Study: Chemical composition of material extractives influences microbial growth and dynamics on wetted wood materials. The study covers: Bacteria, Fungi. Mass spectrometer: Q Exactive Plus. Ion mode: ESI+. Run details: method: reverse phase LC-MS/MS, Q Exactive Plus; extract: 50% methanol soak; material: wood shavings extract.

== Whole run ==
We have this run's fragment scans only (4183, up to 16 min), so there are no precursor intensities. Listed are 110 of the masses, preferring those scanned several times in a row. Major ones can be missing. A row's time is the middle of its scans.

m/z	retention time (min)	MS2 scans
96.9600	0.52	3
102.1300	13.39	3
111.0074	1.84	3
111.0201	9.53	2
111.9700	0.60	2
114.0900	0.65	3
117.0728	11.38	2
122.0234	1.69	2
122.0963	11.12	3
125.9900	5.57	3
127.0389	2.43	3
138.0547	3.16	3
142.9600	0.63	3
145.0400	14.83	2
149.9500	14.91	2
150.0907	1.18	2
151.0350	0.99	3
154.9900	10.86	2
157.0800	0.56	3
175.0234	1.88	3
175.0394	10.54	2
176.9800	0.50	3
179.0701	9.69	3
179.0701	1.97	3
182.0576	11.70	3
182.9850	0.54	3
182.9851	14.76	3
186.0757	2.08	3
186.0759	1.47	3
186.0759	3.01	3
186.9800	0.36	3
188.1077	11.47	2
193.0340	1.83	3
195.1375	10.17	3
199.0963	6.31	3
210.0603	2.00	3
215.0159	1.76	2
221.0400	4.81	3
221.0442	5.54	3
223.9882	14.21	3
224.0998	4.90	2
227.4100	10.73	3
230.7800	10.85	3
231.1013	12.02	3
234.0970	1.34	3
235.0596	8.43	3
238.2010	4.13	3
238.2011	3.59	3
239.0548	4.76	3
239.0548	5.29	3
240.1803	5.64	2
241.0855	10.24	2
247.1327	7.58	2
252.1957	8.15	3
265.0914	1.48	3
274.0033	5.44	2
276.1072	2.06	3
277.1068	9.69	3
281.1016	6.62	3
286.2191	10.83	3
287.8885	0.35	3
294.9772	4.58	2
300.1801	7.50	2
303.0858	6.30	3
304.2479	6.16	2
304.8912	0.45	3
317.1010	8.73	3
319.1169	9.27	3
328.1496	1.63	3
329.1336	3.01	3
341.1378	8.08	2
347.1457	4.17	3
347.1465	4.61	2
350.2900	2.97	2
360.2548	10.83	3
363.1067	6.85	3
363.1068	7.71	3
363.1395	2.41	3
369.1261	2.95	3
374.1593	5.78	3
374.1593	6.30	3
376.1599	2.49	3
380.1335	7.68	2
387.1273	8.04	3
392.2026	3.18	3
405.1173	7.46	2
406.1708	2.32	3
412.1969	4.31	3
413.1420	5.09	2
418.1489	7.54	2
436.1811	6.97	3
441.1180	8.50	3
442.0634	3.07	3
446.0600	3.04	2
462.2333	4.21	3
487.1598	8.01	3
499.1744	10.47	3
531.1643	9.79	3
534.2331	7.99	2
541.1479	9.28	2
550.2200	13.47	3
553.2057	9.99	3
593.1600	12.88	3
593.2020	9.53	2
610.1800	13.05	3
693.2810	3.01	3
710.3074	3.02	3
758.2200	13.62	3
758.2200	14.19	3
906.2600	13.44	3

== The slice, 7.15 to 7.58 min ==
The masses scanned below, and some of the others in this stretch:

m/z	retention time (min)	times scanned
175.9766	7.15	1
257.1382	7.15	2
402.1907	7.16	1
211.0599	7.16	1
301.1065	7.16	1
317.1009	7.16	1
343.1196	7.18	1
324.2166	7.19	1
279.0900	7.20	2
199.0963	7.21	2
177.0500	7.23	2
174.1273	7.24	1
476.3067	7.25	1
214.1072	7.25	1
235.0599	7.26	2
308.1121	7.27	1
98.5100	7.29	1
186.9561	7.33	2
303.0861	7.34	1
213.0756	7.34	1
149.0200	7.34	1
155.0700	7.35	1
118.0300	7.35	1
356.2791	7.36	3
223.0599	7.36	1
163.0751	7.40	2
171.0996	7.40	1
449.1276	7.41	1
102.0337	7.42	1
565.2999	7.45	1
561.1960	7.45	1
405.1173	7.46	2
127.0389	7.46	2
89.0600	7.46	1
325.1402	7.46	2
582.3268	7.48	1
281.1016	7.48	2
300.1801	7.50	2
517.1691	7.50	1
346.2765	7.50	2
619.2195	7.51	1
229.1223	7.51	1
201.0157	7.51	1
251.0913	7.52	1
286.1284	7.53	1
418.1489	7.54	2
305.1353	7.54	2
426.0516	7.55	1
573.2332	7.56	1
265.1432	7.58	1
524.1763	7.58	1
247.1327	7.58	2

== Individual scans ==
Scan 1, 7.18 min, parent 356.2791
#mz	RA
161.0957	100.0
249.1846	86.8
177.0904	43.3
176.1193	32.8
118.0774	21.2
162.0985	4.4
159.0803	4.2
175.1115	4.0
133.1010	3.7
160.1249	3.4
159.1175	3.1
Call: [M+NH4]+ of C20H34O4; best candidate, uncertain: 1,4-bis(2-tert-butylperoxypropan-2-yl)benzene, CC(C)(C)OOC(C)(C)c1ccc(C(C)(C)OOC(C)(C)C)cc1. Estimated probability 0.57.
Annotated peaks:
159.0803 C11H11O+
161.0957 C11H13O+
177.0904 C11H13O2+
Structure candidates for C20H34O4 [M+NH4]+, most likely first:
1,4-bis(2-tert-butylperoxypropan-2-yl)benzene, CC(C)(C)OOC(C)(C)c1ccc(C(C)(C)OOC(C)(C)C)cc1 (0.57)
none of these (0.43)

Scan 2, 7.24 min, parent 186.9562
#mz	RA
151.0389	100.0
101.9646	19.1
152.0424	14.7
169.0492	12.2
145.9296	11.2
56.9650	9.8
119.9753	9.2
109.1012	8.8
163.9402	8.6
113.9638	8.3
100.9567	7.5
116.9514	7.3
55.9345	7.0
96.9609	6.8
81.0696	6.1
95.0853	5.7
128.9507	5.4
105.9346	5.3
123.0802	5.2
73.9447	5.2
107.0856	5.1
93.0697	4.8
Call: Reads as iron adduct ion (FeC4H5NO4+). Estimated probability 0.91.

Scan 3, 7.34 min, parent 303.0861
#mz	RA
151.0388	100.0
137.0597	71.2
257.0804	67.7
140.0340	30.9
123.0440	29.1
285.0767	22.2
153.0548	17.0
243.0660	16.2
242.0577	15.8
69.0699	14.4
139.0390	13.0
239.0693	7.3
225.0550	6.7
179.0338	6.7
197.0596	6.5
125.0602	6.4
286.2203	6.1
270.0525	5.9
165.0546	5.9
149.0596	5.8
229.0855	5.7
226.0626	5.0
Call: Likely formula C16H14O6 ([M+H]+, ion C16H15O6+). Estimated probability 0.98.
Annotated peaks:
69.0699 C5H9+
123.0440 C7H7O2+ (C9H8O4 lost)
125.0602 C7H9O2+ (C9H6O4 lost)
137.0597 C8H9O2+ (C8H6O4 lost)
139.0390 C7H7O3+ (C9H8O3 lost)
149.0596 C9H9O2+ (C7H6O4 lost)
151.0388 C8H7O3+ (C8H8O3 lost)
153.0548 C8H9O3+ (C8H6O3 lost)
165.0546 C9H9O3+ (C7H6O3 lost)
179.0338 C9H7O4+ (C7H8O2 lost)
197.0596 C13H9O2+ (C3H6O4 lost)
225.0550 C14H9O3+ (C2H6O3 lost)
229.0855 C14H13O3+ (C2H2O3 lost)
239.0693 C15H11O3+ (CH2O2 + H2O lost)
243.0660 C14H11O4+ (C2H4O2 lost)
257.0804 C15H13O4+ (CH2O2 lost)
285.0767 C16H13O5+ (H2O lost)
Structure candidates for C16H14O6 [M+H]+, most likely first:
ferreirin, COc1ccc(C2COc3cc(O)cc(O)c3C2=O)c(O)c1 (0.06)
4'-Methoxy-2',3,7-trihydroxyisoflavanone, COc1ccc(C2(O)COc3cc(O)ccc3C2=O)c(O)c1 (0.05)
2,3',6-Trihydroxy-4'-methoxybenzylcoumaranone, COc1ccc(CC2(O)Oc3cc(O)ccc3C2=O)cc1O (0.03)
none of these (0.86)

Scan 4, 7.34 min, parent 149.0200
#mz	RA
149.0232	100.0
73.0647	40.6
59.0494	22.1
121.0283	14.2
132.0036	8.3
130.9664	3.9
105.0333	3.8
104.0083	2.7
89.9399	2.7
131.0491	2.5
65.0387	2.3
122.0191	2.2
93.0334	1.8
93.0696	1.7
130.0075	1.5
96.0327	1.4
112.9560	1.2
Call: Fragments with one fitting formula: 65.0387 C5H5+.

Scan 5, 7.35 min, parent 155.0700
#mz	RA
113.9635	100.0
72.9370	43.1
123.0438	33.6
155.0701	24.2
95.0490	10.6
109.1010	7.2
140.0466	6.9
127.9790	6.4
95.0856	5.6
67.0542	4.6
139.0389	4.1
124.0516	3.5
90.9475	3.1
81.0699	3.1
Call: Likely formula C8H10O3 ([M+H]+, ion C8H11O3+). Some main peaks are unassigned, so the spectrum may be mixed.

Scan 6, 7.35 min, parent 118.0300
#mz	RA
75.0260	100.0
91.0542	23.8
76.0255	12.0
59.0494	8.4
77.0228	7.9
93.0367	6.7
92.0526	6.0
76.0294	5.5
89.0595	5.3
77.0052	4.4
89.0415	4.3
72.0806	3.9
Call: Tentative composition C4H8NOS+. Estimated probability 0.84.
Annotated peaks:
59.0494 C3H7O+ (CHNS lost)
75.0260 C3H7S+ (HNCO lost)
77.0052 C2H5OS+ (C2H3N lost)

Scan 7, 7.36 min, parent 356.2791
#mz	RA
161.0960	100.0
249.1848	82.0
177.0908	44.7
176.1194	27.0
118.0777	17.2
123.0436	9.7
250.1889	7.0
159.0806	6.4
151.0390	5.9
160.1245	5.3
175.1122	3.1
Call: [M+NH4]+ of C20H34O4; best candidate, uncertain: 1,4-bis(2-tert-butylperoxypropan-2-yl)benzene, CC(C)(C)OOC(C)(C)c1ccc(C(C)(C)OOC(C)(C)C)cc1. Estimated probability 0.57.
Annotated peaks:
123.0436 C7H7O2+
151.0390 C8H7O3+
159.0806 C11H11O+
161.0960 C11H13O+
177.0908 C11H13O2+
Structure candidates for C20H34O4 [M+NH4]+, most likely first:
1,4-bis(2-tert-butylperoxypropan-2-yl)benzene, CC(C)(C)OOC(C)(C)c1ccc(C(C)(C)OOC(C)(C)C)cc1 (0.57)
none of these (0.43)

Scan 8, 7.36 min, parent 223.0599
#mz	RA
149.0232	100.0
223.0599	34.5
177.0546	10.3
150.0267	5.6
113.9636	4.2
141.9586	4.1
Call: Ion formula C11H11O5+; adduct and structure open. Estimated probability 1.00.
Annotated peaks:
149.0232 C8H5O3+ (C3H6O2 lost)
177.0546 C10H9O3+ (CH2O2 lost)
223.0599 C11H11O5+ precursor

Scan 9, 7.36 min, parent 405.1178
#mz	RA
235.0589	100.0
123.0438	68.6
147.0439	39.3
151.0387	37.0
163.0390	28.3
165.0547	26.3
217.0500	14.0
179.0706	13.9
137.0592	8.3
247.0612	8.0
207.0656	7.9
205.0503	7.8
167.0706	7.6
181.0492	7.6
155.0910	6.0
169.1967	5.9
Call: Ion formula C20H21O9+; adduct and structure open. Estimated probability 1.00. Class: Flavonoids.
Annotated peaks:
123.0438 C7H7O2+
137.0592 C8H9O2+
147.0439 C9H7O2+
151.0387 C8H7O3+
163.0390 C9H7O3+
165.0547 C9H9O3+
167.0706 C9H11O3+
179.0706 C10H11O3+
181.0492 C9H9O4+
205.0503 C11H9O4+
207.0656 C11H11O4+ (C9H10O5 lost)
217.0500 C12H9O4+ (C8H12O5 lost)
235.0589 C12H11O5+ (C8H10O4 lost)
247.0612 C13H11O5+ (C7H10O4 lost)

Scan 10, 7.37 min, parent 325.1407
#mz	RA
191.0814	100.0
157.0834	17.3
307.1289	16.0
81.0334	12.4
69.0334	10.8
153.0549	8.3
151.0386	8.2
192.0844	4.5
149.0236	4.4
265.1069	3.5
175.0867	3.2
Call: Likely Quinoxalinedione + 2Methyl +, Cc1cc2[nH]c(=O)c(=O)n(CC(O)C(O)C(O)CO)c2cc1C (C15H20N2O6, [M+H]+). Estimated probability 0.80. Class: Diazanaphthalenes.
Annotated peaks:
69.0334 C4H5O+
81.0334 C5H5O+
149.0236 C8H5O3+ (C7H16N2O3 lost)
151.0386 C8H7O3+ (C7H14N2O3 lost)
153.0549 C8H9O3+ (C7H12N2O3 lost)
191.0814 C10H11N2O2+ (C5H10O4 lost)
307.1289 C15H19N2O5+ (H2O lost)
Structure candidates for C15H20N2O6 [M+H]+, most likely first:
Quinoxalinedione + 2Methyl +, Cc1cc2[nH]c(=O)c(=O)n(CC(O)C(O)C(O)CO)c2cc1C (0.80)
none of these (0.20)

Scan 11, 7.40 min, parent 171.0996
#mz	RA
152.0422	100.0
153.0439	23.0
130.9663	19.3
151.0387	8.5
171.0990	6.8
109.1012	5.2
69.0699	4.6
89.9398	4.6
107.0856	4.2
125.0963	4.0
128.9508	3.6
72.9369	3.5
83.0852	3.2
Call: Tentative composition C7H16NaO3+. Another ion of the same compound would help confirm this. Some main peaks are unassigned, so the spectrum may be mixed.

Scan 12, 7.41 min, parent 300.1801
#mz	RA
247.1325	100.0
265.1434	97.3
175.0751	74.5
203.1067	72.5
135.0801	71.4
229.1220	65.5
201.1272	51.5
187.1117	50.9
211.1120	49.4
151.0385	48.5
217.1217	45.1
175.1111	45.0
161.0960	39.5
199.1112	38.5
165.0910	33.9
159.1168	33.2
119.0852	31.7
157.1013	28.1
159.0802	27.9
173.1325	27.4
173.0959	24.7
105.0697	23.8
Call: Likely formula C15H22O5 ([M+NH4]+, ion C15H26NO5+). Estimated probability 0.99.
Annotated peaks:
105.0697 C8H9+ (C7H17NO5 lost)
119.0852 C9H11+ (C6H15NO5 lost)
135.0801 C9H11O+ (C6H15NO4 lost)
151.0385 C8H7O3+
157.1013 C12H13+
159.0802 C11H11O+
159.1168 C12H15+
161.0960 C11H13O+
165.0910 C10H13O2+ (C5H13NO3 lost)
173.0959 C12H13O+
173.1325 C13H17+
175.1111 C12H15O+
187.1117 C13H15O+
199.1112 C14H15O+
201.1272 C14H17O+
203.1067 C13H15O2+
211.1120 C15H15O+
217.1217 C14H17O2+
229.1220 C15H17O2+
247.1325 C15H19O3+ (2 H2O + NH3 lost)
265.1434 C15H21O4+ (H2O + NH3 lost)

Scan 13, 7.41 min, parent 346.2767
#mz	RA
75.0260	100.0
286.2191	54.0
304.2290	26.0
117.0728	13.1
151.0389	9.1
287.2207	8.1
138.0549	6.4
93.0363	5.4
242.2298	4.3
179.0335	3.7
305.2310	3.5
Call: Losses from the precursor: C3H6 to 304.2290. Candidate ion formulas, none certain: C19H40NO2S+ 0.19.

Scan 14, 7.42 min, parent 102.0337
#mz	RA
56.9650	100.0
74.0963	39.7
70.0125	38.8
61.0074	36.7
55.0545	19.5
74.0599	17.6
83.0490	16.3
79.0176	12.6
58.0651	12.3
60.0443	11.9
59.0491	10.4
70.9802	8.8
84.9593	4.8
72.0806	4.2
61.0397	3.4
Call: Not annotated.

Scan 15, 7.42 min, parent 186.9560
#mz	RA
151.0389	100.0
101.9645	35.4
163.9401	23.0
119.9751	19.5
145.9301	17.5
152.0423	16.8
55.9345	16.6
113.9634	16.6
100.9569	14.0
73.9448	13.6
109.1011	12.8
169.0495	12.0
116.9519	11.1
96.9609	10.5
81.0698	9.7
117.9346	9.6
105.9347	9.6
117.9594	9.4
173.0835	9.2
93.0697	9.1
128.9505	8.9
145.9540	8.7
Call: Reads as iron adduct ion (FeC4H5NO4+). Estimated probability 0.91.

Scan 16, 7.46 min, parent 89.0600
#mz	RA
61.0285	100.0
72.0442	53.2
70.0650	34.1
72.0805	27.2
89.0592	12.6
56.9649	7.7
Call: Losses from the precursor: C2H4 to 61.0285. Fragments with one fitting formula: 61.0285 C2H5O2+.

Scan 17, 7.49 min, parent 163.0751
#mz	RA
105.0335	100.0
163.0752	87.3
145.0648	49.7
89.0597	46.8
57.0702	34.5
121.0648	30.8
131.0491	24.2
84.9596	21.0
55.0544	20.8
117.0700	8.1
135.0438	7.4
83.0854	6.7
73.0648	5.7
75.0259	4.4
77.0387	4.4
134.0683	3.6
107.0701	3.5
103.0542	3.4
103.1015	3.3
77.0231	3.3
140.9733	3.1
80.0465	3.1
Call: Ion formula C10H11O2+; adduct and structure open. Estimated probability 1.00.
Annotated peaks:
55.0544 C4H7+ (C6H4O2 lost)
77.0387 C6H5+ (C4H6O2 lost)
105.0335 C7H5O+ (C3H6O lost)
117.0700 C9H9+ (CH2O2 lost)
121.0648 C8H9O+ (C2H2O lost)
131.0491 C9H7O+ (CH4O lost)
135.0438 C8H7O2+ (C2H4 lost)
145.0648 C10H9O+ (H2O lost)
163.0752 C10H11O2+ precursor

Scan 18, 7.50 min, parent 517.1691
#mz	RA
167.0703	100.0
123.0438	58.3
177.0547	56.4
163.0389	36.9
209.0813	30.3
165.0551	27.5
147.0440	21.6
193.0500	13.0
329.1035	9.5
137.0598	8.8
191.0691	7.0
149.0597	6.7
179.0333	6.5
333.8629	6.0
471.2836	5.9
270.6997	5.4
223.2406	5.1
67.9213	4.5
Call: Likely formula C26H28O11 ([M+H]+, ion C26H29O11+). Estimated probability 0.96.
Annotated peaks:
123.0438 C7H7O2+
137.0598 C8H9O2+
147.0440 C9H7O2+
149.0597 C9H9O2+
163.0389 C9H7O3+
165.0551 C9H9O3+
167.0703 C9H11O3+
177.0547 C10H9O3+
179.0333 C9H7O4+
191.0691 C11H11O3+
193.0500 C10H9O4+
209.0813 C11H13O4+
329.1035 C18H17O6+ (C8H12O5 lost)

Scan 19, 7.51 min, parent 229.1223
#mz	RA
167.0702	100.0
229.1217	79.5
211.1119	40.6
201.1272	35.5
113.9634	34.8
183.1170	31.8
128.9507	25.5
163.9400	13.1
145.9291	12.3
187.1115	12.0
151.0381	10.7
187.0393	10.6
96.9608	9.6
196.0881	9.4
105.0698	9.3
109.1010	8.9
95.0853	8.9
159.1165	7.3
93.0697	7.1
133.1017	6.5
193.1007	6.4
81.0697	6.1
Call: Tentative composition C15H17O2+.

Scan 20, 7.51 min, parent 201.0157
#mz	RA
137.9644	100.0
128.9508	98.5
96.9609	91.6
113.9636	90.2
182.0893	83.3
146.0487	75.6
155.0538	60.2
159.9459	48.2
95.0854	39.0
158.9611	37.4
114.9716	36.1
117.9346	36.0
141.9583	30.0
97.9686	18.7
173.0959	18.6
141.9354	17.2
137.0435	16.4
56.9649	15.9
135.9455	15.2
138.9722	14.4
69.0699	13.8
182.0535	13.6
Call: Not annotated.

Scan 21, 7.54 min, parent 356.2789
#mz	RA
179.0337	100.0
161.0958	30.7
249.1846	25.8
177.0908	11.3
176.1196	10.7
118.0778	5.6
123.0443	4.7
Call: Tentative composition C20H38NO4+. This scan alone may not settle the call.

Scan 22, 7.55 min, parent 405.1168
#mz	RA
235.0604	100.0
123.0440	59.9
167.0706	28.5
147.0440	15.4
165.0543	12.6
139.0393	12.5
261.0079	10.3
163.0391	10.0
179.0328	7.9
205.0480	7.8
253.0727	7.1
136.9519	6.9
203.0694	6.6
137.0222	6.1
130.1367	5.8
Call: Tentative composition C20H21O9+. Estimated probability 0.88.
Annotated peaks:
123.0440 C7H7O2+
137.0222 C7H5O3+
139.0393 C7H7O3+
147.0440 C9H7O2+
163.0391 C9H7O3+
165.0543 C9H9O3+
167.0706 C9H11O3+
179.0328 C9H7O4+
203.0694 C12H11O3+
205.0480 C11H9O4+
235.0604 C12H11O5+ (C8H10O4 lost)
253.0727 C12H13O6+ (C8H8O3 lost)
Structure candidates for C20H20O9 [M+H]+, most likely first:
Oc1ccc(C2Oc3cc4c(c(O)c3CC2O)CC2(OCC(O)C2O)O4)cc1O (0.05)
Oc1ccc(C2Oc3c(c(O)cc4c3CC3(OCC(O)C3O)O4)CC2O)cc1O (0.05)
none of these (0.90)

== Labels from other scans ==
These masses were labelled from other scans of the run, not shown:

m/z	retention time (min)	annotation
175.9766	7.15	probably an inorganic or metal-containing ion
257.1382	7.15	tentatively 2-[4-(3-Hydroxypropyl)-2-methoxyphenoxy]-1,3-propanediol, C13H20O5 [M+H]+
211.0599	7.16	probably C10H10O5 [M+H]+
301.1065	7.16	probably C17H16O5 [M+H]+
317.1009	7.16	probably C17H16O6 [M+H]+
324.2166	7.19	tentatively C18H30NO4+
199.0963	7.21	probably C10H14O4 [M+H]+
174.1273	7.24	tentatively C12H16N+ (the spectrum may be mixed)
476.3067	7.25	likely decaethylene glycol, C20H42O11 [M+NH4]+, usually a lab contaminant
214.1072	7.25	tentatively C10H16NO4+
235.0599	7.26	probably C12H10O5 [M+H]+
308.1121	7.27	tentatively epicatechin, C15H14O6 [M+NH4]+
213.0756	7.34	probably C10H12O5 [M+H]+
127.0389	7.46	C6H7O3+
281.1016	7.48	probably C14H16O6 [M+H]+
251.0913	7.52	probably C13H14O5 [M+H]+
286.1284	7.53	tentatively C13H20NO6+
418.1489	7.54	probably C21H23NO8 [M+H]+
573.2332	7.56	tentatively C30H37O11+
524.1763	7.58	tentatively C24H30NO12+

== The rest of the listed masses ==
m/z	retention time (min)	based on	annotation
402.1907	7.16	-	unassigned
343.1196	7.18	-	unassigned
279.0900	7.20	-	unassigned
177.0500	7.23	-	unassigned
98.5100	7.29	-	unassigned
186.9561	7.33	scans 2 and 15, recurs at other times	probably an iron adduct ion (perhaps background, or a peak's tail)
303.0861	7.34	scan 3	probably C16H14O6 [M+H]+
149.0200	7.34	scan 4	unassigned
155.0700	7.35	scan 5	probably C8H10O3 [M+H]+ (the spectrum may be mixed)
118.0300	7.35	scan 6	tentatively C4H8NOS+
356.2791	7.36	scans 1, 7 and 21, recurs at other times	tentatively 1,4-bis(2-tert-butylperoxypropan-2-yl)benzene, C20H34O4 [M+NH4]+, usually a lab contaminant (perhaps background, or a peak's tail)
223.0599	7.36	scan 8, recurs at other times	C11H11O5+ (perhaps background, or a peak's tail)
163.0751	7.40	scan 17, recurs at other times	C10H11O2+ (perhaps background, or a peak's tail)
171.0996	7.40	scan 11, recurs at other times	tentatively C7H16NaO3+ (the spectrum may be mixed) (perhaps background, or a peak's tail)
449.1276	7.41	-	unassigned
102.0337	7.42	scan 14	unassigned
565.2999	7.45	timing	probably [2M+H]+ of the molecule that gives 300.1801 (C15H22O5)
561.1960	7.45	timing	probably [2M+H]+ of the molecule that gives 281.1016 (C14H16O6)
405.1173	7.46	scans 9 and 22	C20H21O9+
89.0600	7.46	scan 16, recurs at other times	unassigned (perhaps background, or a peak's tail)
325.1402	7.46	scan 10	likely Quinoxalinedione + 2Methyl +, C15H20N2O6 [M+H]+
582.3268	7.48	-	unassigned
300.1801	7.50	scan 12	probably C15H22O5 [M+NH4]+
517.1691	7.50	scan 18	probably C26H28O11 [M+H]+
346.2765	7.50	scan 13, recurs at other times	unassigned (perhaps background, or a peak's tail)
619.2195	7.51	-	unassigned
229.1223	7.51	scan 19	tentatively C15H17O2+
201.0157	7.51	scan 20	unassigned
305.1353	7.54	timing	probably [M+Na]+ of the molecule that gives 300.1801 (C15H22O5)
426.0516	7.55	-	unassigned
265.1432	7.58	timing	probably [M+H-H2O]+ of the molecule that gives 300.1801 (C15H22O5)
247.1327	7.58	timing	probably [M+H-2H2O]+ of the molecule that gives 300.1801 (C15H22O5)

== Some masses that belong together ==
- At 7.48 min, 2 masses probably come from one molecule, C14H16O6: 281.1016 [M+H]+ and 561.1960 [2M+H]+.
- At 7.50 min, 5 masses probably come from one molecule, C15H22O5: 300.1801 [M+NH4]+, 305.1353 [M+Na]+, 265.1432 [M+H-H2O]+, 247.1327 [M+H-2H2O]+ and 565.2999 [2M+H]+.